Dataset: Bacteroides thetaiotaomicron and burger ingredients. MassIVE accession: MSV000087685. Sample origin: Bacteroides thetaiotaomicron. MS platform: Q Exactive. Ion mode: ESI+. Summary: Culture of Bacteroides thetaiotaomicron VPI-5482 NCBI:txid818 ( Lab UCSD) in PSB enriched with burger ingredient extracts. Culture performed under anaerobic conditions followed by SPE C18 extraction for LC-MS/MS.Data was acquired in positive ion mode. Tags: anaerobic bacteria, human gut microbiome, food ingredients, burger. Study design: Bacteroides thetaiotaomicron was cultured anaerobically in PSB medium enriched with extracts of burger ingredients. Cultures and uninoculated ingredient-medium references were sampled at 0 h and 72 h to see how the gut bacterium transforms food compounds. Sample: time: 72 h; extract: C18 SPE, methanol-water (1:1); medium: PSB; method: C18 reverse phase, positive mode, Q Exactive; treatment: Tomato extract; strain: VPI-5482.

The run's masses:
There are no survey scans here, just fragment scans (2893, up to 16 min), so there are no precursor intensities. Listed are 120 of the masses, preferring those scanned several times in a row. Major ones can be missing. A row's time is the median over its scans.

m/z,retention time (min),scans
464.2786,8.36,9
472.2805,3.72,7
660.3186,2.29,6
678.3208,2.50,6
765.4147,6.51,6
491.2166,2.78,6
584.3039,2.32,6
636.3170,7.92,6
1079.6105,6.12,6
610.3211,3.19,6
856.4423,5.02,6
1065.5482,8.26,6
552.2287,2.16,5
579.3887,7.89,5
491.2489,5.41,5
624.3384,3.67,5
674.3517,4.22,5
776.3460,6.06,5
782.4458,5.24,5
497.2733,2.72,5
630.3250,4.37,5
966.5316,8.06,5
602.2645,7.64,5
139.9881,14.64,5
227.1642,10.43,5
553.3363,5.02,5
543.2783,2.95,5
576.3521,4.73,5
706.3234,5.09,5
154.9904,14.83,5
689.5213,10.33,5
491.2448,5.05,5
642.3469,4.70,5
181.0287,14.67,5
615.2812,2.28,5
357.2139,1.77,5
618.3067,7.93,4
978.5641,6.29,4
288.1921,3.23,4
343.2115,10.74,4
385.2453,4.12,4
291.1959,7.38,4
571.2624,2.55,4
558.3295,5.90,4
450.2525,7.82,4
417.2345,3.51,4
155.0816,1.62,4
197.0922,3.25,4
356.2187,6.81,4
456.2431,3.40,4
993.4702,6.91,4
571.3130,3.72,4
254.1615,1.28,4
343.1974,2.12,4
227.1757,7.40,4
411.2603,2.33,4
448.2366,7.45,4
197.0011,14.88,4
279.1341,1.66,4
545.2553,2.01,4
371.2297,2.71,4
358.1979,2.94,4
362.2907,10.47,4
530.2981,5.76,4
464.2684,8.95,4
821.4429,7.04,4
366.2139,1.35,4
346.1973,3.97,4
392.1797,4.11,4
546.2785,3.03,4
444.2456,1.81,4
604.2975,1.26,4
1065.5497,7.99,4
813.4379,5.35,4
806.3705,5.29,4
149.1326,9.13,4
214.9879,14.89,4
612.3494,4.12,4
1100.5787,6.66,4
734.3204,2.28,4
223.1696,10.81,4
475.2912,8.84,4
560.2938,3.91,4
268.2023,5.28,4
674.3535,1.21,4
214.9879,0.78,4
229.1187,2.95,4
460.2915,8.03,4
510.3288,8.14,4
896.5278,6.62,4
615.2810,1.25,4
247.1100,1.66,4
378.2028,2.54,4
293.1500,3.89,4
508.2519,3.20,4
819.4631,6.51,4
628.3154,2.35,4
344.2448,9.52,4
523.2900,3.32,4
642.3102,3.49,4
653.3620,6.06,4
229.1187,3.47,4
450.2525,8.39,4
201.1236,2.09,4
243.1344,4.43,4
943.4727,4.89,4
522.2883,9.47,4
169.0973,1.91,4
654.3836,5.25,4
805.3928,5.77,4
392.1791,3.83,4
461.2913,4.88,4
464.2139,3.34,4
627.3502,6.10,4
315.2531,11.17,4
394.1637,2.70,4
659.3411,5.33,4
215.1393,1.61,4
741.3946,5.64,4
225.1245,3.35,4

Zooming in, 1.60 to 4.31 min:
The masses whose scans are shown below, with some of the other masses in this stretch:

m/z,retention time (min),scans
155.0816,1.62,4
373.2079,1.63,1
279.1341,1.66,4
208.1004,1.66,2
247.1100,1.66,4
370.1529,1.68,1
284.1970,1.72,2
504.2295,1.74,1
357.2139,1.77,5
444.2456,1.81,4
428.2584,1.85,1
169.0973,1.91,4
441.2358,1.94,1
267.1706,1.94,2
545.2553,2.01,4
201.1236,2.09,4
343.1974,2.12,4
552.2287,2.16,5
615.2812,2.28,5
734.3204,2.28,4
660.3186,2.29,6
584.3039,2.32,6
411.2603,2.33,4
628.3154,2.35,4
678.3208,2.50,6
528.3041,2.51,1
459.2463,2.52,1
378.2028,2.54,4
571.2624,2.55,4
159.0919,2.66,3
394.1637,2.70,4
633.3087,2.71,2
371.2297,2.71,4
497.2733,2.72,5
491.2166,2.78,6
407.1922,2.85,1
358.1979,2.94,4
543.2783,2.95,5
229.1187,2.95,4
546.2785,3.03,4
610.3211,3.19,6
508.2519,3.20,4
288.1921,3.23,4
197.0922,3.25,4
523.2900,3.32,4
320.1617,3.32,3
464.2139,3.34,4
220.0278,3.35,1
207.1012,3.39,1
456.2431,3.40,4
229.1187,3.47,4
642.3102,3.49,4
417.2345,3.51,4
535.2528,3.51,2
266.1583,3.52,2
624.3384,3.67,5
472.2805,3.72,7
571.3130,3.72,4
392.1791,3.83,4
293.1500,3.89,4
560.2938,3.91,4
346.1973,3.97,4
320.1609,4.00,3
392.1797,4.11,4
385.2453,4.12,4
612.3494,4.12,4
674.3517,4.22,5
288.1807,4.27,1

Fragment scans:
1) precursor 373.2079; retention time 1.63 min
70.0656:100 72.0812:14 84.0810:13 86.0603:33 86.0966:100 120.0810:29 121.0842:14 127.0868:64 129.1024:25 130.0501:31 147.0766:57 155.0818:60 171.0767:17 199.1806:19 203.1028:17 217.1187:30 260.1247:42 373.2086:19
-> Likely formula C16H28N4O6 ([M+H]+, ion C16H29N4O6+). (p = 0.97).
Peaks: 373.2086 C16H29N4O6+ precursor; 260.1247 C10H18N3O5+; 217.1187 C9H17N2O4+; 203.1028 C8H15N2O4+; 199.1806 C11H23N2O+; 171.0767 C7H11N2O3+; 155.0818 C7H11N2O2+; 147.0766 C5H11N2O3+; 130.0501 C5H8NO3+; 129.1024 C6H13N2O+; 127.0868 C6H11N2O+; 120.0810 C8H10N+; 86.0966 C5H12N+; 86.0603 C4H8NO+; 84.0810 C5H10N+; 72.0812 C4H10N+; 70.0656 C4H8N+

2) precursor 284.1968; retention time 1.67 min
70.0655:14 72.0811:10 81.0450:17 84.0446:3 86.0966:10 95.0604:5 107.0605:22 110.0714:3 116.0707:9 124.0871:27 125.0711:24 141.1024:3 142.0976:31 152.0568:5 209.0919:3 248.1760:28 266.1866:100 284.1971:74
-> Composition C14H26N3O3+; not identified further. (p = 1.00).
Peaks: 284.1971 C14H26N3O3+ precursor; 266.1866 C14H24N3O2+ loss of H2O; 248.1760 C14H22N3O+ loss of 2 H2O; 142.0976 C6H12N3O+; 125.0711 C6H9N2O+; 124.0871 C6H10N3+; 116.0707 C5H10NO2+; 107.0605 C6H7N2+; 95.0604 C5H7N2+; 86.0966 C5H12N+; 81.0450 C4H5N2+; 72.0811 C4H10N+; 70.0655 C4H8N+

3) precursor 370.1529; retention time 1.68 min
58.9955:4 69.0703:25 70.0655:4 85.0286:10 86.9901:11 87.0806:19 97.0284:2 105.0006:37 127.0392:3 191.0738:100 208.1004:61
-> Likely formula C14H27NO8S ([M+H]+, ion C14H28NO8S+). (p = 0.93).
Peaks: 208.1004 C8H18NO3S+; 191.0738 C8H15O3S+; 105.0006 C3H5O2S+; 87.0806 C5H11O+; 86.9901 C3H3OS+; 85.0286 C4H5O2+; 69.0703 C5H9+; 58.9955 C2H3S+

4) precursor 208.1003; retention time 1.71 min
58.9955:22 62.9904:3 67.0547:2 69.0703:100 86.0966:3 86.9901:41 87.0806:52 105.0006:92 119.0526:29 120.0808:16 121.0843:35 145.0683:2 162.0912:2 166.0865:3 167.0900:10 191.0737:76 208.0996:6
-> Composition C8H18NO3S+; not identified further. (p = 1.00). Class: Carboxylic acids and derivatives.
Peaks: 208.0996 C8H18NO3S+ precursor; 191.0737 C8H15O3S+ loss of NH3; 120.0808 C8H10N+; 119.0526 C5H11OS+ loss of C3H7NO2; 105.0006 C3H5O2S+; 87.0806 C5H11O+; 86.9901 C3H3OS+; 69.0703 C5H9+; 58.9955 C2H3S+

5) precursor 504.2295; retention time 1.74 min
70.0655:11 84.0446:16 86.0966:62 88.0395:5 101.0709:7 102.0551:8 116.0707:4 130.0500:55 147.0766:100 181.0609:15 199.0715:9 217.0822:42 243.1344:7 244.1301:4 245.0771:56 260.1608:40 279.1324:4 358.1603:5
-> Likely formula C20H33N5O10 ([M+H]+, ion C20H34N5O10+). (p = 0.99). Class: Polypeptides.
Peaks: 358.1603 C15H24N3O7+; 260.1608 C11H22N3O4+; 245.0771 C9H13N2O6+; 244.1301 C10H18N3O4+; 243.1344 C11H19N2O4+; 217.0822 C8H13N2O5+; 199.0715 C8H11N2O4+; 181.0609 C8H9N2O3+; 147.0766 C5H11N2O3+; 130.0500 C5H8NO3+; 102.0551 C4H8NO2+; 101.0709 C4H9N2O+; 88.0395 C3H6NO2+; 86.0966 C5H12N+; 84.0446 C4H6NO+; 70.0655 C4H8N+
Candidates for C20H33N5O10 [M+H]+, with the chance of each: CC(C)CC(NC(=O)C(CCC(=O)O)NC(=O)C(N)CC(=O)O)C(=O)NC(CCC(N)=O)C(=O)O (in silico) (11%); CCC(C)C(NC(=O)C(CCC(=O)O)NC(=O)C(N)CC(=O)O)C(=O)NC(CCC(N)=O)C(=O)O (in silico) (3%); not listed (86%)

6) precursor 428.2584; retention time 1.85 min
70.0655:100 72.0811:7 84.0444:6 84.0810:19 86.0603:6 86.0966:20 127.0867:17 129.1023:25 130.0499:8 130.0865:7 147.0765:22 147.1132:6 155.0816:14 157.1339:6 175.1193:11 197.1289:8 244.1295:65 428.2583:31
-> Level 4: C21H37N3O4S | [M+H]+.
Peaks: 428.2583 C21H38N3O4S+ precursor; 244.1295 C10H18N3O4+; 197.1289 C10H17N2O2+; 157.1339 C8H17N2O+; 155.0816 C7H11N2O2+; 147.1132 C6H15N2O2+; 147.0765 C5H11N2O3+; 130.0865 C6H12NO2+; 130.0499 C5H8NO3+; 129.1023 C6H13N2O+; 127.0867 C6H11N2O+; 86.0966 C5H12N+; 86.0603 C4H8NO+; 84.0810 C5H10N+; 84.0444 C4H6NO+; 72.0811 C4H10N+; 70.0655 C4H8N+

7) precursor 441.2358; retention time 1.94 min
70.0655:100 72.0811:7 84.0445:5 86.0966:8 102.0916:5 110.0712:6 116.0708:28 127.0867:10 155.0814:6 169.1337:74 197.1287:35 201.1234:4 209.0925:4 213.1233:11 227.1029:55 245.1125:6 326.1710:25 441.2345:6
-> Likely formula C20H32N4O7 ([M+H]+, ion C20H33N4O7+). (p = 0.97). Class: Polypeptides.
Peaks: 441.2345 C20H33N4O7+ precursor; 326.1710 C15H24N3O5+; 245.1125 C10H17N2O5+; 227.1029 C10H15N2O4+; 213.1233 C10H17N2O3+; 197.1287 C10H17N2O2+; 169.1337 C9H17N2O+; 155.0814 C7H11N2O2+; 127.0867 C6H11N2O+; 116.0708 C5H10NO2+; 110.0712 C5H8N3+; 102.0916 C5H12NO+; 86.0966 C5H12N+; 84.0445 C4H6NO+; 72.0811 C4H10N+; 70.0655 C4H8N+
Candidates for C20H32N4O7 [M+H]+, with the chance of each: CC(C)C(NC(=O)C1CCCN1)C(=O)NC(CCC(=O)O)C(=O)N1CCCC1C(=O)O (in silico) (22%); not listed (78%)

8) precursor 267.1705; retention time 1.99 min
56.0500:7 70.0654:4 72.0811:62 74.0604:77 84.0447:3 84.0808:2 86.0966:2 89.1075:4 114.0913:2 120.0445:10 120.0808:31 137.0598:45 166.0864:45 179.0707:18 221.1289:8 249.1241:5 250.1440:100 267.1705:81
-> Composition C14H23N2O3+; not identified further. (p = 0.99). Class: Phenols.
Peaks: 267.1705 C14H23N2O3+ precursor; 250.1440 C14H20NO3+ loss of NH3; 221.1289 C12H17N2O2+ loss of C2H6O; 179.0707 C10H11O3+ loss of C4H12N2; 166.0864 C9H12NO2+; 137.0598 C8H9O2+; 120.0808 C8H10N+; 120.0445 C7H6NO+; 74.0604 C3H8NO+; 72.0811 C4H10N+; 56.0500 C3H6N+

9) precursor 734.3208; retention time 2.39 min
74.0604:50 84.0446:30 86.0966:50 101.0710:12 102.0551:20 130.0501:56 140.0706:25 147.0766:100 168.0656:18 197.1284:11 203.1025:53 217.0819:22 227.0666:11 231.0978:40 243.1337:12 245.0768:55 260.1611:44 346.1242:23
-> Likely formula C29H47N7O15 ([M+H]+, ion C29H48N7O15+). (p = 0.98). Class: Carboxylic acids and derivatives.
Peaks: 260.1611 C11H22N3O4+; 245.0768 C9H13N2O6+; 243.1337 C11H19N2O4+; 231.0978 C9H15N2O5+; 227.0666 C9H11N2O5+; 217.0819 C8H13N2O5+; 203.1025 C8H15N2O4+; 197.1284 C10H17N2O2+; 168.0656 C8H10NO3+; 147.0766 C5H11N2O3+; 140.0706 C7H10NO2+; 130.0501 C5H8NO3+; 102.0551 C4H8NO2+; 101.0710 C4H9N2O+; 86.0966 C5H12N+; 84.0446 C4H6NO+; 74.0604 C3H8NO+

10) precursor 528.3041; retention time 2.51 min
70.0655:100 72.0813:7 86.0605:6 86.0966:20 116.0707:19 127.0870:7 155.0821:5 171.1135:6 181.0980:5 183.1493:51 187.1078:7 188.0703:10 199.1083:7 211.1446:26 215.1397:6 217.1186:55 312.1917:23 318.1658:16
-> Likely formula C24H41N5O8 ([M+H]+, ion C24H42N5O8+). (p = 0.99).
Peaks: 318.1658 C13H24N3O6+; 312.1917 C15H26N3O4+; 217.1186 C9H17N2O4+; 215.1397 C10H19N2O3+; 211.1446 C11H19N2O2+; 199.1083 C9H15N2O3+; 188.0703 C11H10NO2+; 187.1078 C8H15N2O3+; 183.1493 C10H19N2O+; 181.0980 C9H13N2O2+; 171.1135 C8H15N2O2+; 155.0821 C7H11N2O2+; 127.0870 C6H11N2O+; 116.0707 C5H10NO2+; 86.0966 C5H12N+; 86.0605 C4H8NO+; 72.0813 C4H10N+; 70.0655 C4H8N+

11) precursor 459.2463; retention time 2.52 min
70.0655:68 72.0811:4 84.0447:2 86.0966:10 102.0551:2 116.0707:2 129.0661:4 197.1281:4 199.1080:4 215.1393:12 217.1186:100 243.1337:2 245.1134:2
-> Composition C20H35N4O8+; not identified further. (p = 0.99).
Peaks: 217.1186 C9H17N2O4+; 215.1393 C10H19N2O3+; 197.1281 C10H17N2O2+; 86.0966 C5H12N+; 70.0655 C4H8N+

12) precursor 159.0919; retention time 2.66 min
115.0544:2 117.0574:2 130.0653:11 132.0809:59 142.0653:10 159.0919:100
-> Likely formula C10H10N2 ([M+H]+, ion C10H11N2+). (p = 0.81).
Peaks: 159.0919 C10H11N2+ precursor; 142.0653 C10H8N+ loss of NH3; 132.0809 C9H10N+ loss of HCN; 130.0653 C9H8N+ loss of CH3N
Candidates for C10H10N2 [M+H]+, with the chance of each: 1,2,3,4-tetrahydropyrrolo[2,3-b]indole, c1ccc2c3c([nH]c2c1)NCC3 (15%); not listed (85%)

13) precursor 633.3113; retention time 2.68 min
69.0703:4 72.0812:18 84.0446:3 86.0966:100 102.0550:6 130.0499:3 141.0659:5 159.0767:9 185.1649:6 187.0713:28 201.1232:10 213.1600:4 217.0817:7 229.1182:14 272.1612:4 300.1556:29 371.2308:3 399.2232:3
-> Likely formula C26H44N6O12 ([M+H]+, ion C26H45N6O12+). (p = 0.99). Class: Carboxylic acids and derivatives.
Peaks: 300.1556 C13H22N3O5+; 272.1612 C12H22N3O4+; 229.1182 C10H17N2O4+; 217.0817 C8H13N2O5+; 201.1232 C9H17N2O3+; 187.0713 C7H11N2O4+; 185.1649 C10H21N2O+; 159.0767 C6H11N2O3+; 141.0659 C6H9N2O2+; 102.0550 C4H8NO2+; 86.0966 C5H12N+; 72.0812 C4H10N+; 69.0703 C5H9+
Candidates for C26H44N6O12 [M+H]+, with the chance of each: CCC(C)C(NC(=O)C(CCC(=O)O)NC(=O)CN)C(=O)NC(C(=O)NC(CCC(=O)O)C(=O)NC(CO)C(=O)O)C(C)C (in silico) (15%); not listed (85%)

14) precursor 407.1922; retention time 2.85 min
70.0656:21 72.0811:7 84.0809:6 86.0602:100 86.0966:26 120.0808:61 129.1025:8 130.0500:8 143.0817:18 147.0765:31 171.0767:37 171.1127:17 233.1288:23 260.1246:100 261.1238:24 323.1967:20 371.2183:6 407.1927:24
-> Likely formula C19H26N4O6 ([M+H]+, ion C19H27N4O6+). (p = 0.93). Class: Carboxylic acids and derivatives.
Peaks: 407.1927 C19H27N4O6+ precursor; 323.1967 C17H27N2O4+ loss of C2N2O2; 261.1238 C14H17N2O3+; 260.1246 C10H18N3O5+; 233.1288 C13H17N2O2+; 171.1127 C8H15N2O2+; 171.0767 C7H11N2O3+; 147.0765 C5H11N2O3+; 143.0817 C6H11N2O2+; 130.0500 C5H8NO3+; 129.1025 C6H13N2O+; 120.0808 C8H10N+; 86.0966 C5H12N+; 86.0602 C4H8NO+; 84.0809 C5H10N+; 72.0811 C4H10N+; 70.0656 C4H8N+

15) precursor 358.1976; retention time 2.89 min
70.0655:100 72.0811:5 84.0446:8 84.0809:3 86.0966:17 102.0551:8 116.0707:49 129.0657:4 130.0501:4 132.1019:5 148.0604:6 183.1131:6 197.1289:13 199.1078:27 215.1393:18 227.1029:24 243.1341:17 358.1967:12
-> Composition C16H28N3O6+; not identified further. (p = 1.00). Class: Carboxylic acids and derivatives.
Peaks: 358.1967 C16H28N3O6+ precursor; 243.1341 C11H19N2O4+; 227.1029 C10H15N2O4+; 215.1393 C10H19N2O3+; 199.1078 C9H15N2O3+; 197.1289 C10H17N2O2+; 183.1131 C9H15N2O2+; 148.0604 C5H10NO4+; 132.1019 C6H14NO2+; 116.0707 C5H10NO2+; 102.0551 C4H8NO2+; 86.0966 C5H12N+; 84.0446 C4H6NO+; 72.0811 C4H10N+; 70.0655 C4H8N+

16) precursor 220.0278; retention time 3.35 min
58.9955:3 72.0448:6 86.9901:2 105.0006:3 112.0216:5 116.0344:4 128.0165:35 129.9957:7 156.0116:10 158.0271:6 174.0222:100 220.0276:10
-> Likely formula C7H9NO5S ([M+H]+, ion C7H10NO5S+). (p = 0.83). Class: Carboxylic acids and derivatives.
Peaks: 220.0276 C7H10NO5S+ precursor; 174.0222 C6H8NO3S+ loss of CH2O2; 158.0271 C6H8NO2S+ loss of CH2O3; 156.0116 C6H6NO2S+ loss of CH2O2 + H2O; 129.9957 C4H4NO2S+ loss of C3H6O3; 128.0165 C5H6NOS+ loss of C2H4O4; 116.0344 C4H6NO3+; 112.0216 C5H6NS+; 72.0448 C3H6NO+

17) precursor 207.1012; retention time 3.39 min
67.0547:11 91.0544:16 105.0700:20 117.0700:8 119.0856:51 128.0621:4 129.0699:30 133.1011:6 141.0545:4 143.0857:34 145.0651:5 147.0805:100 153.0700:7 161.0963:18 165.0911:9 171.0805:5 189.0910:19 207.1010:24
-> Composition C12H15O3+; not identified further. (p = 1.00).
Peaks: 207.1010 C12H15O3+ precursor; 189.0910 C12H13O2+ loss of H2O; 171.0805 C12H11O+ loss of 2 H2O; 165.0911 C10H13O2+ loss of C2H2O; 161.0963 C11H13O+ loss of CH2O2; 153.0700 C12H9+ loss of 3 H2O; 147.0805 C10H11O+ loss of C2H4O2; 145.0651 C10H9O+ loss of C2H6O2; 143.0857 C11H11+ loss of CH2O2 + H2O; 141.0545 C7H9O3+ loss of C5H6; 133.1011 C10H13+ loss of C2H2O3; 129.0699 C10H9+ loss of C2H6O3; 119.0856 C9H11+ loss of C3H4O3; 117.0700 C9H9+ loss of C3H6O3; 105.0700 C8H9+; 91.0544 C7H7+; 67.0547 C5H7+

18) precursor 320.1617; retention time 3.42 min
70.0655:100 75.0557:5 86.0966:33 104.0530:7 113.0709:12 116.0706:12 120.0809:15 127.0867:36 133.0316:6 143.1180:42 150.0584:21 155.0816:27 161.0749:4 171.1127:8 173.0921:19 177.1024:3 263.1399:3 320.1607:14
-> Likely formula C16H21N3O4 ([M+H]+, ion C16H22N3O4+). (p = 0.71).
Peaks: 320.1607 C16H22N3O4+ precursor; 173.0921 C7H13N2O3+; 171.1127 C8H15N2O2+; 155.0816 C7H11N2O2+; 143.1180 C7H15N2O+; 127.0867 C6H11N2O+; 120.0809 C8H10N+; 116.0706 C5H10NO2+; 113.0709 C5H9N2O+; 86.0966 C5H12N+; 75.0557 C2H7N2O+; 70.0655 C4H8N+
Candidates for C16H21N3O4 [M+H]+, with the chance of each: Pro-Gly-Phe, O=C(CNC(=O)C1CCCN1)NC(Cc1ccccc1)C(=O)O (14%); Phe-Pro-Gly, NC(Cc1ccccc1)C(=O)N1CCCC1C(=O)NCC(=O)O (8%); Gly-Pro-Phe, NCC(=O)N1CCCC1C(=O)NC(Cc1ccccc1)C(=O)O (6%); not listed (72%)

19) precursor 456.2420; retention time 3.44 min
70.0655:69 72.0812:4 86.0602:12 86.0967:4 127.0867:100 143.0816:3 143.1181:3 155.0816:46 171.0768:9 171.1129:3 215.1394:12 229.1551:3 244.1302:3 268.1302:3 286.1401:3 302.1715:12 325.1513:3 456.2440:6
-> Low-mass fragments fit 171.0768 C7H11N2O3+, 155.0816 C7H11N2O2+, 127.0867 C6H11N2O+, 86.0602 C4H8NO+, 70.0655 C4H8N+.

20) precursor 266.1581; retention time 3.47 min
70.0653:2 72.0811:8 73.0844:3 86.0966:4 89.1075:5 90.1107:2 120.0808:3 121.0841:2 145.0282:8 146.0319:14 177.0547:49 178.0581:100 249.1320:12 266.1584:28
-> Tentative composition C14H21N2O3+. What was isolated is the M+1 isotope of that ion.

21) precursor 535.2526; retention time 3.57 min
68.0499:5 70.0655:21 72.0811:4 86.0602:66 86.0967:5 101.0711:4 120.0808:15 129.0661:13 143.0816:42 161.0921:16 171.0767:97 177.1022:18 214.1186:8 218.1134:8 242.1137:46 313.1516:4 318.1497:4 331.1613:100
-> Likely formula C24H34N6O8 ([M+H]+, ion C24H35N6O8+). (p = 0.99). Class: Carboxylic acids and derivatives.
Peaks: 331.1613 C13H23N4O6+; 318.1497 C21H20NO2+; 313.1516 C13H21N4O5+; 242.1137 C10H16N3O4+; 218.1134 C8H16N3O4+; 214.1186 C9H16N3O3+; 177.1022 C10H13N2O+; 171.0767 C7H11N2O3+; 161.0921 C6H13N2O3+; 143.0816 C6H11N2O2+; 129.0661 C5H9N2O2+; 120.0808 C8H10N+; 101.0711 C4H9N2O+; 86.0967 C5H12N+; 86.0602 C4H8NO+; 72.0811 C4H10N+; 70.0655 C4H8N+; 68.0499 C4H6N+
Candidates for C24H34N6O8 [M+H]+, with the chance of each: CC(NC(=O)C(C)NC(=O)CNC(=O)C1CC(O)CN1C(=O)C(Cc1ccccc1)NC(=O)CN)C(=O)O (in silico) (19%); not listed (81%)

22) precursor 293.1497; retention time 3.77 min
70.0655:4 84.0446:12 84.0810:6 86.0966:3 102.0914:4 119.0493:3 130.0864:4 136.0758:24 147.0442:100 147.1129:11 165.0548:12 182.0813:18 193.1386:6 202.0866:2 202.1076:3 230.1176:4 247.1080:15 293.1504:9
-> Likely formula C15H20N2O4 ([M+H]+, ion C15H21N2O4+). (p = 0.97).
Peaks: 293.1504 C15H21N2O4+ precursor; 247.1080 C13H15N2O3+ loss of C2H6O; 230.1176 C14H16NO2+ loss of CH5NO2; 182.0813 C9H12NO3+; 165.0548 C9H9O3+; 147.1129 C6H15N2O2+; 147.0442 C9H7O2+; 136.0758 C8H10NO+; 84.0810 C5H10N+; 84.0446 C4H6NO+; 70.0655 C4H8N+
Candidates for C15H20N2O4 [M+H]+, with the chance of each: NC(CCCCNC(=O)C=Cc1ccc(O)cc1)C(=O)O (in silico) (13%); NCCCCC(NC(=O)C=Cc1ccc(O)cc1)C(=O)O (in silico) (3%); not listed (84%)

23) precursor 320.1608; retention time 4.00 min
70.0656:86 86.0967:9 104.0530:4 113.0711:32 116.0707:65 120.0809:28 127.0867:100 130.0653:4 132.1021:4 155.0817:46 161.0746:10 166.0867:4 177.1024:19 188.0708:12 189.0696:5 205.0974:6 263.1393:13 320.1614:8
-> Composition C16H22N3O4+; not identified further. (p = 1.00).
Peaks: 320.1614 C16H22N3O4+ precursor; 263.1393 C14H19N2O3+ loss of C2H3NO; 205.0974 C11H13N2O2+; 189.0696 C15H9+; 188.0708 C11H10NO2+; 177.1024 C10H13N2O+; 155.0817 C7H11N2O2+; 132.1021 C6H14NO2+; 127.0867 C6H11N2O+; 120.0809 C8H10N+; 116.0707 C5H10NO2+; 113.0711 C5H9N2O+; 86.0967 C5H12N+; 70.0656 C4H8N+

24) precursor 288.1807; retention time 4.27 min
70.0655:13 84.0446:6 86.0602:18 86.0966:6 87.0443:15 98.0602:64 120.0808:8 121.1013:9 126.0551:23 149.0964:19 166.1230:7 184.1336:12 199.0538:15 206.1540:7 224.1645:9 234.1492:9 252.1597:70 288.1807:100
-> Likely formula C14H25NO5 ([M+H]+, ion C14H26NO5+). (p = 0.88).
Peaks: 288.1807 C14H26NO5+ precursor; 252.1597 C14H22NO3+ loss of 2 H2O; 234.1492 C14H20NO2+ loss of 3 H2O; 224.1645 C13H22NO2+ loss of CH2O2 + H2O; 206.1540 C13H20NO+; 184.1336 C10H18NO2+; 166.1230 C10H16NO+; 149.0964 C10H13O+; 126.0551 C6H8NO2+; 121.1013 C9H13+; 120.0808 C8H10N+; 98.0602 C5H8NO+; 87.0443 C4H7O2+; 86.0966 C5H12N+; 86.0602 C4H8NO+; 84.0446 C4H6NO+; 70.0655 C4H8N+

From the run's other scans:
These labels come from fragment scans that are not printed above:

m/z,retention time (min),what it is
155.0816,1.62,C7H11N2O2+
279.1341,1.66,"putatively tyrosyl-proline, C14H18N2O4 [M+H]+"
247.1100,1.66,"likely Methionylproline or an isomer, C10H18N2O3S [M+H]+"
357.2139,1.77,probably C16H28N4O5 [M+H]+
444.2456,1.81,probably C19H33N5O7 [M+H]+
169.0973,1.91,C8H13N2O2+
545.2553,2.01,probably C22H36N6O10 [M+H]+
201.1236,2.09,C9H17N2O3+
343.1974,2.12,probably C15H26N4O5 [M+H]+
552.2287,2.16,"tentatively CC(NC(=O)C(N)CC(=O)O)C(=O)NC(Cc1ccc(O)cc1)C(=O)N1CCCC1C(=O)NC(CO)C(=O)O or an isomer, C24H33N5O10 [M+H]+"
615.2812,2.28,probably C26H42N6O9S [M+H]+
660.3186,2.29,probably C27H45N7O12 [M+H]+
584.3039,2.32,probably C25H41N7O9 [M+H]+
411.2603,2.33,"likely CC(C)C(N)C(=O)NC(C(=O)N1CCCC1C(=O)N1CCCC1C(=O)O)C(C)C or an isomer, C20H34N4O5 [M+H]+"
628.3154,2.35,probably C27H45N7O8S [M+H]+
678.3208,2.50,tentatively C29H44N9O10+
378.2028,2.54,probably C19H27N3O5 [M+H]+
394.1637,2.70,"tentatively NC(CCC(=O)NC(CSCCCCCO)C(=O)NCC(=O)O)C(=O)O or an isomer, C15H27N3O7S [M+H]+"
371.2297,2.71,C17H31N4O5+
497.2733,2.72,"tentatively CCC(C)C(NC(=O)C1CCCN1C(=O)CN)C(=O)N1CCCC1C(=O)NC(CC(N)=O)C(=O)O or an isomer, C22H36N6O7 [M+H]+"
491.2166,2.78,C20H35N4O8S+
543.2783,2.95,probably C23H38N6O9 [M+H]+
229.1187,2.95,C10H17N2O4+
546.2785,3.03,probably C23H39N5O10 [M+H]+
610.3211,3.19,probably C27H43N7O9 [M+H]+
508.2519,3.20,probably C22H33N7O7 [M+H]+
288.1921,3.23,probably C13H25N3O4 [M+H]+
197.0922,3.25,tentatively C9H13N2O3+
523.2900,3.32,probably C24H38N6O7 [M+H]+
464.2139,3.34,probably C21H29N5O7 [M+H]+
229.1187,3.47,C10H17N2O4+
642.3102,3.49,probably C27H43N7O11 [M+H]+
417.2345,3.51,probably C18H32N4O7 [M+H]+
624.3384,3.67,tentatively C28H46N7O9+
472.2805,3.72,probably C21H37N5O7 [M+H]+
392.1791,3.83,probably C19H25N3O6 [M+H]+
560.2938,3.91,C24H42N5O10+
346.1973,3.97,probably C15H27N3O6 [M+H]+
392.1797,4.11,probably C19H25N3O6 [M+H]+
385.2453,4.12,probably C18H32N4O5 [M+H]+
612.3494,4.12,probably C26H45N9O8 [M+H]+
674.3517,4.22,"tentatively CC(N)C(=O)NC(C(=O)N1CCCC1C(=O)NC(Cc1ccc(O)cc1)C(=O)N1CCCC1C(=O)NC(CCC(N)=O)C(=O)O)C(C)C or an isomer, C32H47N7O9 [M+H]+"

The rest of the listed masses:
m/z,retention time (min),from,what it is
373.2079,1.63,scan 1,probably C16H28N4O6 [M+H]+
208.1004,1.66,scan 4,C8H18NO3S+
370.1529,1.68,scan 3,probably C14H27NO8S [M+H]+
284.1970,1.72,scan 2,C14H26N3O3+
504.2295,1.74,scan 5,probably C20H33N5O10 [M+H]+
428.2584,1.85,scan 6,probably C21H37N3O4S [M+H]+
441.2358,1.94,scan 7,probably C20H32N4O7 [M+H]+
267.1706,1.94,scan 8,C14H23N2O3+
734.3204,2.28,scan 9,probably C29H47N7O15 [M+H]+
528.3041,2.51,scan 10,probably C24H41N5O8 [M+H]+
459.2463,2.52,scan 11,C20H35N4O8+
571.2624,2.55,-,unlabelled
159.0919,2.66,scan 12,probably C10H10N2 [M+H]+
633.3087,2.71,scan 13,probably C26H44N6O12 [M+H]+
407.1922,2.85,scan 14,probably C19H26N4O6 [M+H]+
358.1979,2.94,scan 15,C16H28N3O6+
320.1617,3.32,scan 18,probably C16H21N3O4 [M+H]+
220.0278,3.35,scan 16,probably C7H9NO5S [M+H]+
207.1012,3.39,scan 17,C12H15O3+
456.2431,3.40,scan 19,unlabelled
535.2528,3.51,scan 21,probably C24H34N6O8 [M+H]+
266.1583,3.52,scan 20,perhaps an isotope peak of C14H21N2O3+
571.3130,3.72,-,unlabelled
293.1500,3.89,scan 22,probably C15H20N2O4 [M+H]+
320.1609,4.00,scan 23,C16H22N3O4+
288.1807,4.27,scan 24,probably C14H25NO5 [M+H]+